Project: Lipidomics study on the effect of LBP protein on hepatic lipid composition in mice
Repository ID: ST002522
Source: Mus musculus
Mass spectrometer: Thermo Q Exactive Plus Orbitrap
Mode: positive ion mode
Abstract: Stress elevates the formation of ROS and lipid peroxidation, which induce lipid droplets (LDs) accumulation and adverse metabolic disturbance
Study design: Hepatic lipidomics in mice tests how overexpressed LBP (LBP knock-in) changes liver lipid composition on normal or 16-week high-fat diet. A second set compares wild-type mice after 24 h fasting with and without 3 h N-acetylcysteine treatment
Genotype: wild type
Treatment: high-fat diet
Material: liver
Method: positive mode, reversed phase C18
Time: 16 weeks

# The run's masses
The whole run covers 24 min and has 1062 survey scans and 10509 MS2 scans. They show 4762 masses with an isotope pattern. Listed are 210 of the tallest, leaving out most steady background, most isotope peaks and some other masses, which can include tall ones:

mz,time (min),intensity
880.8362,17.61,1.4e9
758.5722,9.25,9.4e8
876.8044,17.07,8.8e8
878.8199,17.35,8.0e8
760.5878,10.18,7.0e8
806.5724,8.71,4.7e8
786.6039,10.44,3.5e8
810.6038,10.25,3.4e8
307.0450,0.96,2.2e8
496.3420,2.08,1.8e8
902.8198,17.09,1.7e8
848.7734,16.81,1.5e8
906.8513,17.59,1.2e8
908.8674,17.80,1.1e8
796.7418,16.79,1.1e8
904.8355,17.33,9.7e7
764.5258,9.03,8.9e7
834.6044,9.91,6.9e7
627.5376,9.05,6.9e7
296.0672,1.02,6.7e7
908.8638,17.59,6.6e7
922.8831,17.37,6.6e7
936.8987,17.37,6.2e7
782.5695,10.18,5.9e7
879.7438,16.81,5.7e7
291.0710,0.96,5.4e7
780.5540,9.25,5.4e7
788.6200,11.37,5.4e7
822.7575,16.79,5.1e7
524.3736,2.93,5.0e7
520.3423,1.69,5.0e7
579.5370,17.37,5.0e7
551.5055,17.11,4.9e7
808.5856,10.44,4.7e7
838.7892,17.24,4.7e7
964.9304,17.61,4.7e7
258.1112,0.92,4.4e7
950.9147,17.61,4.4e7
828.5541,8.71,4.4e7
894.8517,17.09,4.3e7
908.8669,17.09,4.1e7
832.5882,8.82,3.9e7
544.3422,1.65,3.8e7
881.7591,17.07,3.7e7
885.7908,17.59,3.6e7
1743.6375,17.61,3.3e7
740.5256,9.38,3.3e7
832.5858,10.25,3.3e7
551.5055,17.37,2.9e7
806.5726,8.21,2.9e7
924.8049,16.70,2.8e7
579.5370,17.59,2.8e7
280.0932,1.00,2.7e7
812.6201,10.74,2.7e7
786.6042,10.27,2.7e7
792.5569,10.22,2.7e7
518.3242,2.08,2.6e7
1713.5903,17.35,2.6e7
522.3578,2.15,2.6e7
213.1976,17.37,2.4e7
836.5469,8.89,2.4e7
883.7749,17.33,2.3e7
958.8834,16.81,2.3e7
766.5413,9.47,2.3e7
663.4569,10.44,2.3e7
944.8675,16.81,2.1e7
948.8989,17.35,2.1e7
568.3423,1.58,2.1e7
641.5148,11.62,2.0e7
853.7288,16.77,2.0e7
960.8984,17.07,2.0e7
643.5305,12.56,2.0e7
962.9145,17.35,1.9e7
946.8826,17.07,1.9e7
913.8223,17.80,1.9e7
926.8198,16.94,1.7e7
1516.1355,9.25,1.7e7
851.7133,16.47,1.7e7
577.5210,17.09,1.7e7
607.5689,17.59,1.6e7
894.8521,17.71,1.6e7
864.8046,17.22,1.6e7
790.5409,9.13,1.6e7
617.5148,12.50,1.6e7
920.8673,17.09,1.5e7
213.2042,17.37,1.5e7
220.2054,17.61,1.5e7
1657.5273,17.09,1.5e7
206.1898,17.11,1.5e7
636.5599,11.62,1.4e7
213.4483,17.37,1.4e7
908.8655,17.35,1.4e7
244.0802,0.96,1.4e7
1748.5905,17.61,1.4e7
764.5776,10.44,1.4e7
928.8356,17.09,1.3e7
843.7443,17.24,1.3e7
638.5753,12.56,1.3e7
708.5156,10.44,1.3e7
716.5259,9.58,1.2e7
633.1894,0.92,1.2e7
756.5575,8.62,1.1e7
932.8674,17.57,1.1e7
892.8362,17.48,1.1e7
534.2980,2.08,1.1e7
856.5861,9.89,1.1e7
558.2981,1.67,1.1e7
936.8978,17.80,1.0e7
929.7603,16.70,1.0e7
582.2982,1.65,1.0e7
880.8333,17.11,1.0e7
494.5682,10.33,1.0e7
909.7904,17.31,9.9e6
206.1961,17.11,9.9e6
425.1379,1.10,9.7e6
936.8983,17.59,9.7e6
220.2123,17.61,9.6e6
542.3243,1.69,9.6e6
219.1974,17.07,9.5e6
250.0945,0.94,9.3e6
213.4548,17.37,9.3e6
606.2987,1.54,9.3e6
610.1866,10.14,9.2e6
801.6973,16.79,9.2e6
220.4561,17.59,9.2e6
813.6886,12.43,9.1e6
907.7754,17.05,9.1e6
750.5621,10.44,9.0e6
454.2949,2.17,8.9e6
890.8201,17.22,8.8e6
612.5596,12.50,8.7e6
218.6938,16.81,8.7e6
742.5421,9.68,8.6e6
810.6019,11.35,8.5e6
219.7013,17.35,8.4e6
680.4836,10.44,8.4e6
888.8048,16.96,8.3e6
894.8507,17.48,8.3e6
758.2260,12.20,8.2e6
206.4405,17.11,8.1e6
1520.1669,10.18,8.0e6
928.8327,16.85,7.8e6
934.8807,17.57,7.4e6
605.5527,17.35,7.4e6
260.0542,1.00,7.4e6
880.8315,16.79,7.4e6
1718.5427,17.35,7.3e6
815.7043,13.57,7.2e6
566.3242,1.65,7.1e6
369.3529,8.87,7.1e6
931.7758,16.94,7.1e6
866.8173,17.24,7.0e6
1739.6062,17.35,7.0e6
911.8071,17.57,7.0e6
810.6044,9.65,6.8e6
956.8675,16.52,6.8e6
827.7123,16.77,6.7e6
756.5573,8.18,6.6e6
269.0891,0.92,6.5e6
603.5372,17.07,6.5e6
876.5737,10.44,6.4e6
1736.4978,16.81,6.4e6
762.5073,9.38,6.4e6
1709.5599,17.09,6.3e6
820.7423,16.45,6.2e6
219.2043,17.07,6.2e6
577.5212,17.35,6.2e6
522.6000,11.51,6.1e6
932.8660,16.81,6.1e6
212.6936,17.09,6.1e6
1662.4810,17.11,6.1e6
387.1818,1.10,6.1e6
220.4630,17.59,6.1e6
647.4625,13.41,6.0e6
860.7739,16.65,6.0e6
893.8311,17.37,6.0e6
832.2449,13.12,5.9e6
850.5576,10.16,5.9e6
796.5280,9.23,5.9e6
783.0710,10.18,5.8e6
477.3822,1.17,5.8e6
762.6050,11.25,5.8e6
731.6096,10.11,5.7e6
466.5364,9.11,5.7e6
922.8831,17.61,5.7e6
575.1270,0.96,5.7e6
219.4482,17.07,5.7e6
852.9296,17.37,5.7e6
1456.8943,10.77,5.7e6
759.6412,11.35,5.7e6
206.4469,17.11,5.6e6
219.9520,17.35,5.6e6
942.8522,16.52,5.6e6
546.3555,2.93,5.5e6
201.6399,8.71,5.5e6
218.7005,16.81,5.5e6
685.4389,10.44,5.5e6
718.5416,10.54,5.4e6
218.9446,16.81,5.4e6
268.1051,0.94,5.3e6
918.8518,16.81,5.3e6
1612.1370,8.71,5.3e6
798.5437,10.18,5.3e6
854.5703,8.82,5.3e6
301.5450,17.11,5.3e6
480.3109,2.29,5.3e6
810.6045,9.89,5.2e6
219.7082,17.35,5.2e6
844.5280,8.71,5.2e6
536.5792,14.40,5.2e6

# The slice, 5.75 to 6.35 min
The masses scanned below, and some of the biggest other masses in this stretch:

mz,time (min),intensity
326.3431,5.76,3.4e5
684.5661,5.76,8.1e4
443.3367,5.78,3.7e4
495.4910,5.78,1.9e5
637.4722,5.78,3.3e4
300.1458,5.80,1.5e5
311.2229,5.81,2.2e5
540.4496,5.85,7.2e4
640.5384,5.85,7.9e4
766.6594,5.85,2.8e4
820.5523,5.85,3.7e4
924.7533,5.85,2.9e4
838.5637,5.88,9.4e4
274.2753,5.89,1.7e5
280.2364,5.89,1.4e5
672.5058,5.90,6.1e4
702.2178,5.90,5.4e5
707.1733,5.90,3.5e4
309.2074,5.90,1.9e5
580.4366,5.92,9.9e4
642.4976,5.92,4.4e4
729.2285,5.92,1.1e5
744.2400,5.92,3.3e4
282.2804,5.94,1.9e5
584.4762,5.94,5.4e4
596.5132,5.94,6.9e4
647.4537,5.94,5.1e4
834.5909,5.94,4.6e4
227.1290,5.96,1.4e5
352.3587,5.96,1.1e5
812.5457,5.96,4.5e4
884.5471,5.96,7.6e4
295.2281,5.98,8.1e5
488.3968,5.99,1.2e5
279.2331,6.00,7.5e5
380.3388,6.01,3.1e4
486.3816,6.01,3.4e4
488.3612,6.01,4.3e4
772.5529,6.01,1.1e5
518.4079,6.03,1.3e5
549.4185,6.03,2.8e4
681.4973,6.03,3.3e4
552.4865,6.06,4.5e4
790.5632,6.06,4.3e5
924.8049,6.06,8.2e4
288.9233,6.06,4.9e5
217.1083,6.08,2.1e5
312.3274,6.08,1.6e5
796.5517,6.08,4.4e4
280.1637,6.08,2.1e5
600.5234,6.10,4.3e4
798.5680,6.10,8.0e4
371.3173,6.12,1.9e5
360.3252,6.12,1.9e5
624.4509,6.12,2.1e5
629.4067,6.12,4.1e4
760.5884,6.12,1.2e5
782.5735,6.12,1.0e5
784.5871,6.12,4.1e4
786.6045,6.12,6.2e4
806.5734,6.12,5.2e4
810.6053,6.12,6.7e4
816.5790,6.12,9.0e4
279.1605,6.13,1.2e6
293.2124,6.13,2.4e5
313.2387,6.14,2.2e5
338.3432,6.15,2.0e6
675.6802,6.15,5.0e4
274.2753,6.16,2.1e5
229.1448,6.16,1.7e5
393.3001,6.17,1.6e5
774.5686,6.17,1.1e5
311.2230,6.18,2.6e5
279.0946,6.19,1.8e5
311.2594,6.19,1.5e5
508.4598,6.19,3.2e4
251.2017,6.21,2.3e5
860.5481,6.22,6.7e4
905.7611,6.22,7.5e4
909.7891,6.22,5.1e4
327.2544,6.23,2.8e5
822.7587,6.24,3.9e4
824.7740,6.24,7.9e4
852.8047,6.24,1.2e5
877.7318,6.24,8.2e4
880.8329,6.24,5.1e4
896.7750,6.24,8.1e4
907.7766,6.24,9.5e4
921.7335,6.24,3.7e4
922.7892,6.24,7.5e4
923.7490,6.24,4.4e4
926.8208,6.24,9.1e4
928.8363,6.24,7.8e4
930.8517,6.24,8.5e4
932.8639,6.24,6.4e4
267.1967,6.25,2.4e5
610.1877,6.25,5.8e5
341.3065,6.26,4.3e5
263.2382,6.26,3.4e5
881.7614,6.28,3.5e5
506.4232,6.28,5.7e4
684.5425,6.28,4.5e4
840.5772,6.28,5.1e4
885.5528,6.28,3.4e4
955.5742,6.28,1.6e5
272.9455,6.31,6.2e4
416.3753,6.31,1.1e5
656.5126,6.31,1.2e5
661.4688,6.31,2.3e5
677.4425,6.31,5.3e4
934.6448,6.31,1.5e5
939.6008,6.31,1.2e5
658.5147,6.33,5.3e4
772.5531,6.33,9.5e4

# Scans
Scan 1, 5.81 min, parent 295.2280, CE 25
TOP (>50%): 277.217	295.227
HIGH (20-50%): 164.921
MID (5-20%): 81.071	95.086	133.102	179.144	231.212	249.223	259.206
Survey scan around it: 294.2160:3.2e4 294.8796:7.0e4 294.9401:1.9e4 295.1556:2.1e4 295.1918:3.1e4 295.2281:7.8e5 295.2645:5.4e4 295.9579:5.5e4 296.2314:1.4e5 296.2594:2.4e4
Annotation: Neutral losses: CH2O2 to 249.223, CH2O2 + H2O to 231.212. Small ions: 95.086 C7H11+, 81.071 C6H9+. No formula scored well. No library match.

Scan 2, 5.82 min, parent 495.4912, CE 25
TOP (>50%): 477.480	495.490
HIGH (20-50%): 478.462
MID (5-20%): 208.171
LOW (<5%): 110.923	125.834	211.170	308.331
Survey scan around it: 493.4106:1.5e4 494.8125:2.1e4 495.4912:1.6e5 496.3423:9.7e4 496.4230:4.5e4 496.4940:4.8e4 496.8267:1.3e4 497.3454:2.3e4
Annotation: Likely formula C31H62N2O2 ([M+H]+, ion C31H63N2O2+). Estimated probability 0.90.
Annotated peaks:
- 208.171: C13H22NO+
- 211.170: C13H23O2+
- 477.480: C31H61N2O+ (H2O lost)
- 495.490: C31H63N2O2+ precursor

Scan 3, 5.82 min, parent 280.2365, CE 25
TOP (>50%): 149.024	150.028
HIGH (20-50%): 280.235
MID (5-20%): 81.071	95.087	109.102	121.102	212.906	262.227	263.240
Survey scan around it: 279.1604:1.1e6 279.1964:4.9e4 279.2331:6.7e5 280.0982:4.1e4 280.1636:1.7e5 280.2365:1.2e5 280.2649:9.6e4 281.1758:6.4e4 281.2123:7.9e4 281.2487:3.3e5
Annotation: Composition C18H31O2+; not identified further. The selected precursor is its M+1 isotope peak. The spectrum may be mixed.

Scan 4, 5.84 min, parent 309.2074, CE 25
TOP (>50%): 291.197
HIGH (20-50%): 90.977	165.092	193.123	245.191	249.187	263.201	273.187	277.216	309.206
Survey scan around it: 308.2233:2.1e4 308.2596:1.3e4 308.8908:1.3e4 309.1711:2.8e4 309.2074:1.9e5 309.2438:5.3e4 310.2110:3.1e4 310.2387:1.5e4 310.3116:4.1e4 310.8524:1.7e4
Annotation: Composition C18H29O4+; not identified further.

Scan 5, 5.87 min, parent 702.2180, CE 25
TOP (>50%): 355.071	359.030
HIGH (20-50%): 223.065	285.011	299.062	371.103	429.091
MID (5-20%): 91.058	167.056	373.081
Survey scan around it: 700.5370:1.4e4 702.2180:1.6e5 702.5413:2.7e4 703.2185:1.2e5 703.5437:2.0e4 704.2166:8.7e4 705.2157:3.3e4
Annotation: Reads as siloxane background ion. Estimated probability 0.95.

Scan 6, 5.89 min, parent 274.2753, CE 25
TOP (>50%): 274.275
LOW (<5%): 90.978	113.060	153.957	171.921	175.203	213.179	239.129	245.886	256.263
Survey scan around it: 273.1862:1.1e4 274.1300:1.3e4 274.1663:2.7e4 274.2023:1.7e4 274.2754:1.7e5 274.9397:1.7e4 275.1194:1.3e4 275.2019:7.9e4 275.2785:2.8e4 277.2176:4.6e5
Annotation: Composition C16H36NO2+; not identified further. This scan alone may not settle the call.

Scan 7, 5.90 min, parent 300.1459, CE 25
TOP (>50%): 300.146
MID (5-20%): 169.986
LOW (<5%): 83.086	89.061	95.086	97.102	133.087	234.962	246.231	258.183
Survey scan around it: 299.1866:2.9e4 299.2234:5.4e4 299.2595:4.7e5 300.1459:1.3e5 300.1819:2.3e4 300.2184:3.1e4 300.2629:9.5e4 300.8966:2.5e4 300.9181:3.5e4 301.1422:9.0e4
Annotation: Tentative composition C14H22NO6+. This spectrum alone may not be enough to confirm it. Estimated probability 0.73. The spectrum may be mixed.
Annotated peaks:
- 83.086: C6H11+
- 89.061: C4H9O2+
- 95.086: C7H11+
- 97.102: C7H13+
- 133.087: C6H13O3+ (C8H9NO3 lost)
- 300.146: C14H22NO6+ precursor

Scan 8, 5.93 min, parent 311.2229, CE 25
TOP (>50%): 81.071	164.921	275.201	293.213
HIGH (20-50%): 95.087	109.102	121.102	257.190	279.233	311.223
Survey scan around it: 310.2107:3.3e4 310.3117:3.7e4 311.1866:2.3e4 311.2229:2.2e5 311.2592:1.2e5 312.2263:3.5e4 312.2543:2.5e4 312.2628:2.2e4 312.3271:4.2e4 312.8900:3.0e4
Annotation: Composition C18H31O4+; not identified further. Estimated probability 1.00.
Annotated peaks:
- 81.071: C6H9+
- 95.087: C7H11+
- 109.102: C8H13+
- 121.102: C9H13+ (C9H18O4 lost)
- 293.213: C18H29O3+ (H2O lost)
- 311.223: C18H31O4+ precursor

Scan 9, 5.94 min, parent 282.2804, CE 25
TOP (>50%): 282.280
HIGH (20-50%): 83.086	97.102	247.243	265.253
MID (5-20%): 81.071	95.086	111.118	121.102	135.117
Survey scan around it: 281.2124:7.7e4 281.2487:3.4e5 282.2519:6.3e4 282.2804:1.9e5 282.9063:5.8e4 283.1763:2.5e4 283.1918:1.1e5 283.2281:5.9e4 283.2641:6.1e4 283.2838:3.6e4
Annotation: Neutral losses: H2O + NH3 to 247.243. Small ions: 111.118 C8H15+, 97.102 C7H13+, 95.086 C7H11+, 83.086 C6H11+, 81.071 C6H9+. No formula scored well. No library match.

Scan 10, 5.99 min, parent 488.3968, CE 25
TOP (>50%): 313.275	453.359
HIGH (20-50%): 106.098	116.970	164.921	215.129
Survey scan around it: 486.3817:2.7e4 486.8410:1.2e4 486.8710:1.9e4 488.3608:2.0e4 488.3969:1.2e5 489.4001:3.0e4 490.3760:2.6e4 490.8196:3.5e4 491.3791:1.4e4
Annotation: Composition C27H54NO6+; not identified further. This scan alone may not settle the call.

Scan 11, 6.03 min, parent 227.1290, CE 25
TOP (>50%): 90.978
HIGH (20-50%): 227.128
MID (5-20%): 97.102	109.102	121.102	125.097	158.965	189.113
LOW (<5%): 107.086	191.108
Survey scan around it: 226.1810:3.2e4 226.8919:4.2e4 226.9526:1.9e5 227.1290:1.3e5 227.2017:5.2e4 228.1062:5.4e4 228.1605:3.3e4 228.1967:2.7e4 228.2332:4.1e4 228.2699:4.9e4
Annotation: Tentative composition C12H19O4+. May be an in-source fragment. Much of the strong signal is not assigned to this ion. The spectrum may be mixed.

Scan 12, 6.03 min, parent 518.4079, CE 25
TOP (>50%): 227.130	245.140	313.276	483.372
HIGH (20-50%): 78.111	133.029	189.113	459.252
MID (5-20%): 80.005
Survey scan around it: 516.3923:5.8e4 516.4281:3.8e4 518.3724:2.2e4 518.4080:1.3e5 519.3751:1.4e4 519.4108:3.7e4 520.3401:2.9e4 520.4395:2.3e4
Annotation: Tentative composition C28H56NO7+.
Annotated peaks:
- 133.029: C8H5O2+
- 189.113: C9H17O4+
- 227.130: C12H19O4+
- 245.140: C12H21O5+
- 313.276: C19H37O3+
- 483.372: C28H51O6+ (H2O + NH3 lost)

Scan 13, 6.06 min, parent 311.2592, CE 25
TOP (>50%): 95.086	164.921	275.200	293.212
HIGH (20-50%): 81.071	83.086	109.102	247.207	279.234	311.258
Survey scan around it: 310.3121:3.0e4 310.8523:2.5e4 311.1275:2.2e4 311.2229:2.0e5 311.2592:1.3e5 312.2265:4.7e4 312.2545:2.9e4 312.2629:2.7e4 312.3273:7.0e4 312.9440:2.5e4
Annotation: Composition C19H35O3+; not identified further. This scan alone may not settle the call. Estimated probability 0.98. The spectrum may be mixed.
Annotated peaks:
- 81.071: C6H9+
- 83.086: C6H11+
- 95.086: C7H11+
- 109.102: C8H13+
- 247.207: C17H27O+
- 279.234: C18H31O2+ (CH4O lost)
- 311.258: C19H35O3+ precursor

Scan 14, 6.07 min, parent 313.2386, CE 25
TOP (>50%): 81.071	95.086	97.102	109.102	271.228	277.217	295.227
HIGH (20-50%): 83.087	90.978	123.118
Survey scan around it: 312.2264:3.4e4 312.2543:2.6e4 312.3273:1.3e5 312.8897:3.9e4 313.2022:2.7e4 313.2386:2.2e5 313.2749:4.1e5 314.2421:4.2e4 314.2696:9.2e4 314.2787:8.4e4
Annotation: Composition C18H33O4+; not identified further. Estimated probability 0.98. The spectrum may be mixed.
Annotated peaks:
- 81.071: C6H9+
- 83.087: C6H11+
- 95.086: C7H11+
- 97.102: C7H13+
- 109.102: C8H13+
- 123.118: C9H15+ (C9H18O4 lost)

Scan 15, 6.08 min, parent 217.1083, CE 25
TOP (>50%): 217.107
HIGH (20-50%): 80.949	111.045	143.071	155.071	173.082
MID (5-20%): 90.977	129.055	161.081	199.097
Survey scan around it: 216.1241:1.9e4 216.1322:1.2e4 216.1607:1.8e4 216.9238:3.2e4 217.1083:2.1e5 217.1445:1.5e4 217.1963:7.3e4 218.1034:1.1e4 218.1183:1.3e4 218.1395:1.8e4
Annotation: Small ions: 111.045 C6H7O2+. No formula scored well. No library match.

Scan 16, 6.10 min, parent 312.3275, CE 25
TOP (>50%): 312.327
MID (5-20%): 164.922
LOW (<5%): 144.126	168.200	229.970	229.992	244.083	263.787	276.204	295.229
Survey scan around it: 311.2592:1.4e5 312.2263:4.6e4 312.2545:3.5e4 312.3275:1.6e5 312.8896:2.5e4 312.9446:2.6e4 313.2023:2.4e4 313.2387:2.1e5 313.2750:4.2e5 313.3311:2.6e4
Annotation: Tentative composition C20H42NO+. This scan alone may not settle the call.

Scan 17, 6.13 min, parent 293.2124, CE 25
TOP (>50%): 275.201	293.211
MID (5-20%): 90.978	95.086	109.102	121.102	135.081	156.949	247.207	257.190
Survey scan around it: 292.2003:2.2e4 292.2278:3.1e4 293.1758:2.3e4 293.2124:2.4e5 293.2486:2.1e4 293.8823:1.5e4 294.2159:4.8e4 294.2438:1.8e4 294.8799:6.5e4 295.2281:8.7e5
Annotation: Neutral losses: CH2O2 to 247.207. Small ions: 135.081 C9H11O+, 121.102 C9H13+, 109.102 C8H13+, 95.086 C7H11+. No formula scored well. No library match.

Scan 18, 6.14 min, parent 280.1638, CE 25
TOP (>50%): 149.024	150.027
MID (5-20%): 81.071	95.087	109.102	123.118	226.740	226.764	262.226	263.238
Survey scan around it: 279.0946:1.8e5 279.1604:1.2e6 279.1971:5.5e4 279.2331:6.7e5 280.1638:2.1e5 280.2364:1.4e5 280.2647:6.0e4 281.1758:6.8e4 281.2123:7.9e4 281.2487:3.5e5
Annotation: [M+H]+ of C16H22O4; a weak lead is 2-O-butan-2-yl 1-O-butyl benzene-1,2-dicarboxylate, CCCCOC(=O)c1ccccc1C(=O)OC(C)CC or something close to it. Estimated probability 0.51. Likely class: Benzene and substituted derivatives. The selected precursor is its M+1 isotope peak. The spectrum may be mixed.

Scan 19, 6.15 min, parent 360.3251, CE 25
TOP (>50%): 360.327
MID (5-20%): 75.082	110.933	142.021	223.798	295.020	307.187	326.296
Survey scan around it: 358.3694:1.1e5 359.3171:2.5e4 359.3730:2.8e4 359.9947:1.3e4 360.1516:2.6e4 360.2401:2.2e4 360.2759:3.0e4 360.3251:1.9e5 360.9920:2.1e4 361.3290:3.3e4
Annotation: Tentative composition C22H43NNaO+. Another ion of the same compound would help confirm this.

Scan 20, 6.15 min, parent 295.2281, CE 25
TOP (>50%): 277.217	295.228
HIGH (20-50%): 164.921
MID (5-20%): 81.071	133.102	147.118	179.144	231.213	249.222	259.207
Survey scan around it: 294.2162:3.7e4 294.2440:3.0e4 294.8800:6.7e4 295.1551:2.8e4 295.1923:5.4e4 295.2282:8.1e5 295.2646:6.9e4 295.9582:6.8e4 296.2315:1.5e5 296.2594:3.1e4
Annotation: Composition C18H31O3+; not identified further.

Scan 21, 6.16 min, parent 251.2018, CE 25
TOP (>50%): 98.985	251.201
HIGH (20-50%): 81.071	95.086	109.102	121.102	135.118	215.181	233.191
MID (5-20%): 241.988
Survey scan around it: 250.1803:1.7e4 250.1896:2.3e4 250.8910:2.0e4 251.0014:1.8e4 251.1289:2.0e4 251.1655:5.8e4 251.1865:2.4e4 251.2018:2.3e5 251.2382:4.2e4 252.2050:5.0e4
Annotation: Composition C16H27O2+; not identified further. Estimated probability 1.00.
Annotated peaks:
- 81.071: C6H9+ (C10H18O2 lost)
- 95.086: C7H11+ (C9H16O2 lost)
- 109.102: C8H13+ (C8H14O2 lost)
- 121.102: C9H13+ (C7H14O2 lost)
- 135.118: C10H15+ (C6H12O2 lost)
- 215.181: C16H23+ (2 H2O lost)
- 251.201: C16H27O2+ precursor

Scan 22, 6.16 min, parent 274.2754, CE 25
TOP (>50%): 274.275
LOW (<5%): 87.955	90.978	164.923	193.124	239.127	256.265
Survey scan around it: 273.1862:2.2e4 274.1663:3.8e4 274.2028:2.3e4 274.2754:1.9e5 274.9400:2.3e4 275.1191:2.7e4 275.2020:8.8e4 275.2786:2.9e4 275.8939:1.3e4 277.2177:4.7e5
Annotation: Tentative composition C16H36NO2+.

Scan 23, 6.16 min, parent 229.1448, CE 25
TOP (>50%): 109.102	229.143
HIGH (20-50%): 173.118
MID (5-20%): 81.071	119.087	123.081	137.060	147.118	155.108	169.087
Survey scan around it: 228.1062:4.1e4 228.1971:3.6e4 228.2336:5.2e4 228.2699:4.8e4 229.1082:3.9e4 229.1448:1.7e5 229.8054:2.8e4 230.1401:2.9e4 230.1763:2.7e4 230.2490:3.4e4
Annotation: Ranked ion formulas (unconfirmed): C12H21O4+ 0.86. If right, neutral C12H20O4, [M+H]+. If C12H21O4+: fragments: 173.118 C9H17O3+, 169.087 C9H13O3+, 155.108 C9H15O2+, 147.118 C11H15+, 123.081 C8H11O+, 119.087 C9H11+, 109.102 C8H13+, 81.071 C6H9+. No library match.

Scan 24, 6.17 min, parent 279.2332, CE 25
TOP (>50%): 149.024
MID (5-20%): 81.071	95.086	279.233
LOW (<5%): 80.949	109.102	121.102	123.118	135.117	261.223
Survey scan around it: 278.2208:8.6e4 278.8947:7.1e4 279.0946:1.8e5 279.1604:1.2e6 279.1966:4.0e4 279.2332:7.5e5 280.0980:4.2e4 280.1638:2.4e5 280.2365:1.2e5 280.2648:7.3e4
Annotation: Composition C18H31O2+; not identified further. Much of the strong signal is not assigned to this ion. The spectrum may be mixed.

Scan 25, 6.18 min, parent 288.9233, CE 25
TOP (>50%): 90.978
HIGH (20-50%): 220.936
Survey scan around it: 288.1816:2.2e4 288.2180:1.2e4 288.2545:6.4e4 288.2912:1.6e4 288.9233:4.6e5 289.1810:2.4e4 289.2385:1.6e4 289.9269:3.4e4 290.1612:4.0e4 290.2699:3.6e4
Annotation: Reads as inorganic or metal-containing ion. Estimated probability 0.65.

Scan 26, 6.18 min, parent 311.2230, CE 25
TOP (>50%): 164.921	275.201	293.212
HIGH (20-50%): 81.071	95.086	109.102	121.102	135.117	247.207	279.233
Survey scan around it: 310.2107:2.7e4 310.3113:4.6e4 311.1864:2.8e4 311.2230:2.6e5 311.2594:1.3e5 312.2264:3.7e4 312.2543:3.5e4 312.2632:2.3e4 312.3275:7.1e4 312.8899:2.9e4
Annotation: Composition C18H31O4+; not identified further. Estimated probability 0.97.
Annotated peaks:
- 81.071: C6H9+
- 95.086: C7H11+
- 109.102: C8H13+
- 121.102: C9H13+ (C9H18O4 lost)
- 135.117: C10H15+ (C8H16O4 lost)
- 247.207: C17H27O+ (CH2O2 + H2O lost)
- 293.212: C18H29O3+ (H2O lost)

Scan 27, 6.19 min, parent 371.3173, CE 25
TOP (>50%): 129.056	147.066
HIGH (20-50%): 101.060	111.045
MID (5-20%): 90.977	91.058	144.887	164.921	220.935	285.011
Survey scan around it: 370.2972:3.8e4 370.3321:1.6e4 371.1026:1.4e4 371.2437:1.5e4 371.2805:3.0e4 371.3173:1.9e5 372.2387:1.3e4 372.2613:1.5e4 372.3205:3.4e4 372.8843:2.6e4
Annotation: Likely formula C22H42O4 ([M+H]+, ion C22H43O4+). This spectrum alone may not be enough to confirm it. Estimated probability 0.70.
Possible structures for C22H42O4 [M+H]+ (probability):
- Di(2-ethylhexyl) adipate, CCCCC(CC)COC(=O)CCCCC(=O)OCC(CC)CCCC: 40%
- Dioctyl adipate, CCCCCCCCOC(=O)CCCCC(=O)OCCCCCCCC: 5%
- dioctan-2-yl hexanedioate, CCCCCCC(C)OC(=O)CCCCC(=O)OC(C)CCCCCC: 3%
- not listed: 52%
Annotated peaks:
- 101.060: C5H9O2+
- 111.045: C6H7O2+
- 129.056: C6H9O3+
- 147.066: C6H11O4+

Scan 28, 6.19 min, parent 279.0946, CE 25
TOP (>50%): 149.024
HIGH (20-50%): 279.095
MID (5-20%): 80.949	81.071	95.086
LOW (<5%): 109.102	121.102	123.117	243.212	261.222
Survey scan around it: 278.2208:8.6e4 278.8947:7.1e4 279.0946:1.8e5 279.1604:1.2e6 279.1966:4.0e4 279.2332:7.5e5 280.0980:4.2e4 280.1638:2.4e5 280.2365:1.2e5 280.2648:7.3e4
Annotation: Tentative composition C18H16OP+. This scan alone may not settle the call. Much of the strong signal is not assigned to this ion. The spectrum may be mixed.

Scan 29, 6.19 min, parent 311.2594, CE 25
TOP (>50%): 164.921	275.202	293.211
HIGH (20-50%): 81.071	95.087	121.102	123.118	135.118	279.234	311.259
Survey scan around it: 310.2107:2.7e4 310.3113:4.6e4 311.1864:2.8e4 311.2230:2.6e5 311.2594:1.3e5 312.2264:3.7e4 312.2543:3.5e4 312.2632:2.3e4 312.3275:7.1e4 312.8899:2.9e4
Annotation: Composition C19H35O3+; not identified further. This scan alone may not settle the call. Estimated probability 0.98. The spectrum may be mixed.
Annotated peaks:
- 81.071: C6H9+
- 95.087: C7H11+
- 121.102: C9H13+ (C10H22O3 lost)
- 123.118: C9H15+ (C10H20O3 lost)
- 135.118: C10H15+ (C9H20O3 lost)
- 279.234: C18H31O2+ (CH4O lost)
- 311.259: C19H35O3+ precursor

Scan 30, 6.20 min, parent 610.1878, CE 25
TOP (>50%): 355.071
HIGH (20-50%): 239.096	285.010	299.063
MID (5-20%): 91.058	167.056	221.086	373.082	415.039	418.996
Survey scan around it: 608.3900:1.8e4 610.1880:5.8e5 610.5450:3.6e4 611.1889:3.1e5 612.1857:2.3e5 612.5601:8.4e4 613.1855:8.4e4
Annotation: Reads as siloxane background ion. Estimated probability 0.95.

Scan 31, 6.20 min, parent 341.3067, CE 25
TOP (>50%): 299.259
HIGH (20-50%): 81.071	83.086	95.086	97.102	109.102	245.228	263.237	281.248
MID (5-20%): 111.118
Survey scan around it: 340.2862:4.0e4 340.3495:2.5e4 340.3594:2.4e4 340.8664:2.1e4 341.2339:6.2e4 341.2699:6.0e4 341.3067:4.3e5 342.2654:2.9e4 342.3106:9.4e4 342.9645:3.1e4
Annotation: Likely formula C21H40O3 ([M+H]+, ion C21H41O3+). Estimated probability 0.83.
Annotated peaks:
- 81.071: C6H9+
- 83.086: C6H11+
- 95.086: C7H11+
- 97.102: C7H13+
- 109.102: C8H13+
- 111.118: C8H15+
- 245.228: C18H29+
- 299.259: C18H35O3+ (C3H6 lost)

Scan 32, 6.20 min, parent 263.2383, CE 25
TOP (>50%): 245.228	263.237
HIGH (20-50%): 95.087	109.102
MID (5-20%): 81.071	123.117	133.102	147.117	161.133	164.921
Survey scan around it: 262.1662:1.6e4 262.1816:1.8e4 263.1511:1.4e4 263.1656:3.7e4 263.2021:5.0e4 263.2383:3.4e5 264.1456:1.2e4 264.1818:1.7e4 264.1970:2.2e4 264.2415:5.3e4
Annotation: Neutral losses: H2O to 245.228. Ranked ion formulas (unconfirmed): C18H31O+ 0.95. If C18H31O+: assigned ions: 245.228 C18H29+, 161.133 C12H17+, 147.117 C11H15+, 133.102 C10H13+, 123.117 C9H15+, 109.102 C8H13+, 95.087 C7H11+, 81.071 C6H9+. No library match.

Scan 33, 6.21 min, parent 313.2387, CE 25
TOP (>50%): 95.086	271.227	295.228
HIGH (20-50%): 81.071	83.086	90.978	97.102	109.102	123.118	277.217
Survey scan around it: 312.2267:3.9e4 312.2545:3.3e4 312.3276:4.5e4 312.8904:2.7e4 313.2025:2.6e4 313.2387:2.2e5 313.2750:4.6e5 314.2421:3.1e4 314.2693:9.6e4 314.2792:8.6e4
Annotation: Composition C18H33O4+; not identified further. Estimated probability 0.98. The spectrum may be mixed.
Annotated peaks:
- 81.071: C6H9+
- 83.086: C6H11+
- 95.086: C7H11+
- 97.102: C7H13+
- 109.102: C8H13+
- 123.118: C9H15+ (C9H18O4 lost)

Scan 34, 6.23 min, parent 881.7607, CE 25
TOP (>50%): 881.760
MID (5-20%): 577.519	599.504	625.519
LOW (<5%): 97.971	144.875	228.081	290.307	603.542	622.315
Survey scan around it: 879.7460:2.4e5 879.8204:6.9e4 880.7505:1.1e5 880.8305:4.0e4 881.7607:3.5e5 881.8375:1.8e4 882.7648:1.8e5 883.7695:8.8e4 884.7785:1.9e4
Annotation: Composition C55H102NaO6+; not identified further. This scan alone may not settle the call.

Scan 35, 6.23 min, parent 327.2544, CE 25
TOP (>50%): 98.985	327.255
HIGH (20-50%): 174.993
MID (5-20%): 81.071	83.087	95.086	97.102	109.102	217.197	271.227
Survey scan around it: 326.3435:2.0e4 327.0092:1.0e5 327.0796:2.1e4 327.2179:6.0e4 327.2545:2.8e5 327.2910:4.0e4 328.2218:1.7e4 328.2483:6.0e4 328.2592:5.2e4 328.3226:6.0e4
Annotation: Composition C19H35O4+; not identified further. This scan alone may not settle the call.

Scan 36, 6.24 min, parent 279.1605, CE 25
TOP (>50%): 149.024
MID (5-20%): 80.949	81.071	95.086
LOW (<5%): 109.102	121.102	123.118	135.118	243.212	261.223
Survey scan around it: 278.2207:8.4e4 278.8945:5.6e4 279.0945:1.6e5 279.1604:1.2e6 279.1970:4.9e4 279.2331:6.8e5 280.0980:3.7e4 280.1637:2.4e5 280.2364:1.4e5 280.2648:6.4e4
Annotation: Likely formula C16H22O4 ([M+H]+, ion C16H23O4+). Estimated probability 0.96. Likely class: Benzene and substituted derivatives.
Annotated peaks:
- 81.071: C6H9+ (C10H14O4 lost)
- 95.086: C7H11+ (C9H12O4 lost)
- 109.102: C8H13+ (C8H10O4 lost)
- 149.024: C8H5O3+ (C8H18O lost)

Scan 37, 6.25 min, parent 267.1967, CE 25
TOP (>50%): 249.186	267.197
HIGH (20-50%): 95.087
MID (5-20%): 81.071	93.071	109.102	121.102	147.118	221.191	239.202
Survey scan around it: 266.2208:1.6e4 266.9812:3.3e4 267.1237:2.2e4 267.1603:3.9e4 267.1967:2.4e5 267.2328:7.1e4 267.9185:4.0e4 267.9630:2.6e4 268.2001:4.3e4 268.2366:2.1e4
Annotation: Composition C16H27O3+; not identified further. Estimated probability 1.00.
Annotated peaks:
- 81.071: C6H9+ (C10H18O3 lost)
- 93.071: C7H9+ (C9H18O3 lost)
- 95.087: C7H11+ (C9H16O3 lost)
- 109.102: C8H13+ (C8H14O3 lost)
- 121.102: C9H13+ (C7H14O3 lost)
- 147.118: C11H15+ (C5H12O3 lost)
- 221.191: C15H25O+ (CH2O2 lost)
- 239.202: C15H27O2+ (CO lost)
- 267.197: C16H27O3+ precursor

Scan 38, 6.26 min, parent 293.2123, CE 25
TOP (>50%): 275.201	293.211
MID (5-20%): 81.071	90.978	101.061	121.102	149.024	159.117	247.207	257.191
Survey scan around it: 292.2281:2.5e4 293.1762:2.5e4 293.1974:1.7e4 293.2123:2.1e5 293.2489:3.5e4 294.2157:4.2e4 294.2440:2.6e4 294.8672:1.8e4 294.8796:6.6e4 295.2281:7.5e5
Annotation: Neutral losses: 2 H2O to 257.191, CH2O2 to 247.207. Small ions: 121.102 C9H13+, 101.061 C5H9O2+, 81.071 C6H9+. No formula scored well. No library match.

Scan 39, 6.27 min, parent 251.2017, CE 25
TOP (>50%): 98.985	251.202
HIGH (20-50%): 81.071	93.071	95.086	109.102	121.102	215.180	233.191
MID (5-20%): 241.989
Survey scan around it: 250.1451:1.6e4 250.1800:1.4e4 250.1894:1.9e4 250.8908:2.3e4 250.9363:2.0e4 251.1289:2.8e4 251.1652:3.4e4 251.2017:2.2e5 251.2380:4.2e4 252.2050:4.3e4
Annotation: Composition C16H27O2+; not identified further. Estimated probability 1.00.
Annotated peaks:
- 81.071: C6H9+ (C10H18O2 lost)
- 93.071: C7H9+ (C9H18O2 lost)
- 95.086: C7H11+ (C9H16O2 lost)
- 109.102: C8H13+ (C8H14O2 lost)
- 121.102: C9H13+ (C7H14O2 lost)
- 215.180: C16H23+ (2 H2O lost)
- 233.191: C16H25O+ (H2O lost)
- 251.202: C16H27O2+ precursor

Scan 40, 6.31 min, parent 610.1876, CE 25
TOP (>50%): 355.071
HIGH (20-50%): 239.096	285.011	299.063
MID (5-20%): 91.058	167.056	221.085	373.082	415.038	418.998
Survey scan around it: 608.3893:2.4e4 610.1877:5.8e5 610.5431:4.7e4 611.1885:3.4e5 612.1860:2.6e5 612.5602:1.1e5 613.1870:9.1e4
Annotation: Reads as siloxane background ion. Estimated probability 0.95.

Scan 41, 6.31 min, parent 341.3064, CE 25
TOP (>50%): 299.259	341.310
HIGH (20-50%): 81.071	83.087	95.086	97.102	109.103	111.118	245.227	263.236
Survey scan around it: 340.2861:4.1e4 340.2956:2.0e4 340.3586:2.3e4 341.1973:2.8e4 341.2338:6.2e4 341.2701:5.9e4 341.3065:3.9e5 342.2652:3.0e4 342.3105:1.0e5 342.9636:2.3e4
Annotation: Small ions: 97.102 C7H13+, 95.086 C7H11+, 83.087 C6H11+. No formula scored well. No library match.

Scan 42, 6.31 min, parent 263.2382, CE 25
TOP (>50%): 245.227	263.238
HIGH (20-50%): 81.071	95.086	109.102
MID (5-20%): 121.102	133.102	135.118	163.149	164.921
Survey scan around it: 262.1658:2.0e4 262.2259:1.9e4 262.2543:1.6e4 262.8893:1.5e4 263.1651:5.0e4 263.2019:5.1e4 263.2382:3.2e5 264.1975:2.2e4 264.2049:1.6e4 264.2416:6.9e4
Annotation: Composition C18H31O+; not identified further. Estimated probability 1.00. Likely class: Fatty Acyls.
Annotated peaks:
- 81.071: C6H9+ (C12H22O lost)
- 95.086: C7H11+ (C11H20O lost)
- 109.102: C8H13+ (C10H18O lost)
- 121.102: C9H13+ (C9H18O lost)
- 133.102: C10H13+ (C8H18O lost)
- 135.118: C10H15+ (C8H16O lost)
- 163.149: C12H19+ (C6H12O lost)
- 263.238: C18H31O+ precursor

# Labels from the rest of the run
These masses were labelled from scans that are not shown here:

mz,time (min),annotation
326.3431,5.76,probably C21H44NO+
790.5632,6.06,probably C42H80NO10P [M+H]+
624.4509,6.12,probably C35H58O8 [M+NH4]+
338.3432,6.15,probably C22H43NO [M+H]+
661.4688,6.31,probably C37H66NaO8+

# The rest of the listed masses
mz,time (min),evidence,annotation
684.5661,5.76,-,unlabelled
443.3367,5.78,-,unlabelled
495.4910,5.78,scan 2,probably C31H62N2O2 [M+H]+
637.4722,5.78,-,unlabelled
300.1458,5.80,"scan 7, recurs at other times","tentatively C14H22NO6+ (the spectrum may be mixed) (perhaps background, or a peak's tail)"
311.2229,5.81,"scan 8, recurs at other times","C18H31O4+ (perhaps background, or a peak's tail)"
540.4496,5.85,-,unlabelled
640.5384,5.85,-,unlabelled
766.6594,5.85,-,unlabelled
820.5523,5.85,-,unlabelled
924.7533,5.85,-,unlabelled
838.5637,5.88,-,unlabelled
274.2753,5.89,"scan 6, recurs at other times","probably C16H36NO2+ (perhaps background, or a peak's tail)"
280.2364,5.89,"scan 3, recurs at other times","perhaps an isotope peak of C18H31O2+ (perhaps background, or a peak's tail)"
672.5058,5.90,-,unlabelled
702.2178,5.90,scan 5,probably a siloxane background ion
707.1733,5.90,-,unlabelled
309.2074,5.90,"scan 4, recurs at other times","probably C18H29O4+ (perhaps background, or a peak's tail)"
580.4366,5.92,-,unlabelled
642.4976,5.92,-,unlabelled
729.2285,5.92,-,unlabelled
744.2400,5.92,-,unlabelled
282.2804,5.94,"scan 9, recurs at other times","unlabelled (perhaps background, or a peak's tail)"
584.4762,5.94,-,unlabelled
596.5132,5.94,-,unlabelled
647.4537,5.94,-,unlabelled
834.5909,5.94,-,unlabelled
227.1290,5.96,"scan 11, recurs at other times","tentatively C12H19O4+ (the spectrum may be mixed) (perhaps background, or a peak's tail)"
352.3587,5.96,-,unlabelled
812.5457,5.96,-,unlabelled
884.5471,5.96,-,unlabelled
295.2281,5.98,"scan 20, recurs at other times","probably C18H31O3+ (perhaps background, or a peak's tail)"
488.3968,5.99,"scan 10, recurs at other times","probably C27H54NO6+ (perhaps background, or a peak's tail)"
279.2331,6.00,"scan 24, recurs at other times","probably C18H31O2+ (the spectrum may be mixed) (perhaps background, or a peak's tail)"
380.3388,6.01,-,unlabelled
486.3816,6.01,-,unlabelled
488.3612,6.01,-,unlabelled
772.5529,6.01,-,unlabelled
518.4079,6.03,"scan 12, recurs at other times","tentatively C28H56NO7+ (perhaps background, or a peak's tail)"
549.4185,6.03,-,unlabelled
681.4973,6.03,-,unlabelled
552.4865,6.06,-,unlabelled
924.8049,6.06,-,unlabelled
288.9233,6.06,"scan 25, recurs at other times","probably an inorganic or metal-containing ion (perhaps background, or a peak's tail)"
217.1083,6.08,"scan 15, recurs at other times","unlabelled (perhaps background, or a peak's tail)"
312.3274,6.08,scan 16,tentatively C20H42NO+
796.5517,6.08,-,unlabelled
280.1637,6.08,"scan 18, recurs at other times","perhaps an isotope peak of C16H23O4+ (perhaps background, or a peak's tail)"
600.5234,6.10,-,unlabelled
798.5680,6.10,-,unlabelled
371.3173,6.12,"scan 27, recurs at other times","probably C22H42O4 [M+H]+ (perhaps background, or a peak's tail)"
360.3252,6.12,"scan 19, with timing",probably [M+Na]+ of the molecule that gives 338.3432 (C22H43NO)
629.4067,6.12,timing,probably [M+Na]+ of the molecule that gives 624.4509 (C35H58O8)
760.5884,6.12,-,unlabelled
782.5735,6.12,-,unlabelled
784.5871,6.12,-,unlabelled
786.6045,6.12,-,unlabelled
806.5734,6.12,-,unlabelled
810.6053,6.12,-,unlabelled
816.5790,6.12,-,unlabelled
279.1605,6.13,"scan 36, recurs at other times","probably C16H22O4 [M+H]+ (perhaps background, or a peak's tail)"
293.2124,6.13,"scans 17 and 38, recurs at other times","unlabelled (perhaps background, or a peak's tail)"
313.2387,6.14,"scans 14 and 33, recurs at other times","C18H33O4+ (the spectrum may be mixed) (perhaps background, or a peak's tail)"
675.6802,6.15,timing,probably [2M+H]+ of the molecule that gives 338.3432 (C22H43NO)
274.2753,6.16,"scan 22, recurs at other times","tentatively C16H36NO2+ (perhaps background, or a peak's tail)"
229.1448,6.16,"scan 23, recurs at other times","unlabelled (perhaps background, or a peak's tail)"
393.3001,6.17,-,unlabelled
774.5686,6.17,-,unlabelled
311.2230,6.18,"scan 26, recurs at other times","C18H31O4+ (perhaps background, or a peak's tail)"
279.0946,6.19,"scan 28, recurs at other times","tentatively C18H16OP+ (the spectrum may be mixed) (perhaps background, or a peak's tail)"
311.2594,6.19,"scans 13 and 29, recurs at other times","probably C19H35O3+ (the spectrum may be mixed) (perhaps background, or a peak's tail)"
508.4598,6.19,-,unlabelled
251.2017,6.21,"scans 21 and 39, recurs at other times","C16H27O2+ (perhaps background, or a peak's tail)"
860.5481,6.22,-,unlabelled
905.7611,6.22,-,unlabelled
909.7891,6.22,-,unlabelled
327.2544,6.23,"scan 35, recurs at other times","probably C19H35O4+ (perhaps background, or a peak's tail)"
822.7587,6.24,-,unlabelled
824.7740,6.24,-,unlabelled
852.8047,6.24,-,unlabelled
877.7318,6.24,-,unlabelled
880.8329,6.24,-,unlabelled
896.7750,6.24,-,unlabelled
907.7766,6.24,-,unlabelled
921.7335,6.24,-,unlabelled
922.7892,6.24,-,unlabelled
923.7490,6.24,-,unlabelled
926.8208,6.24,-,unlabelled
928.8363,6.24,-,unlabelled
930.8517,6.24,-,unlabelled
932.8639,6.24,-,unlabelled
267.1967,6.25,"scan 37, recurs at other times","C16H27O3+ (perhaps background, or a peak's tail)"
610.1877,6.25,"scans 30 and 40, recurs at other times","probably a siloxane background ion (perhaps background, or a peak's tail)"
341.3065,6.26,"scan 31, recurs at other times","probably C21H40O3 [M+H]+ (perhaps background, or a peak's tail)"
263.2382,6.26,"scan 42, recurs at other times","C18H31O+ (perhaps background, or a peak's tail)"
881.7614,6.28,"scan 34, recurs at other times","probably C55H102NaO6+ (perhaps background, or a peak's tail)"
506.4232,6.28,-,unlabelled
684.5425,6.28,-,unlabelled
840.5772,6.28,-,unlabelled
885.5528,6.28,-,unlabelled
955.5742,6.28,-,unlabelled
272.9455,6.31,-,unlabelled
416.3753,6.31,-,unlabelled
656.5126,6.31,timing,probably [M+NH4]+ of the molecule that gives 661.4688 (C37H66O8)
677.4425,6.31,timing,probably [M+K]+ of the molecule that gives 661.4688 (C37H66O8)
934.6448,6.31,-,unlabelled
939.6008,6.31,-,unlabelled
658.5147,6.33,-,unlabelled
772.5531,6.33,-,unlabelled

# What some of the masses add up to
- At 6.12 min, 2 masses probably come from one molecule, C35H58O8: 624.4509 [M+NH4]+ and 629.4067 [M+Na]+.
- At 6.15 min, 3 masses probably come from one molecule, C22H43NO: 338.3432 [M+H]+, 360.3252 [M+Na]+ and 675.6802 [2M+H]+.
- At 6.31 min, 3 masses probably come from one molecule, C37H66O8: 661.4688 [M+Na]+, 656.5126 [M+NH4]+ and 677.4425 [M+K]+.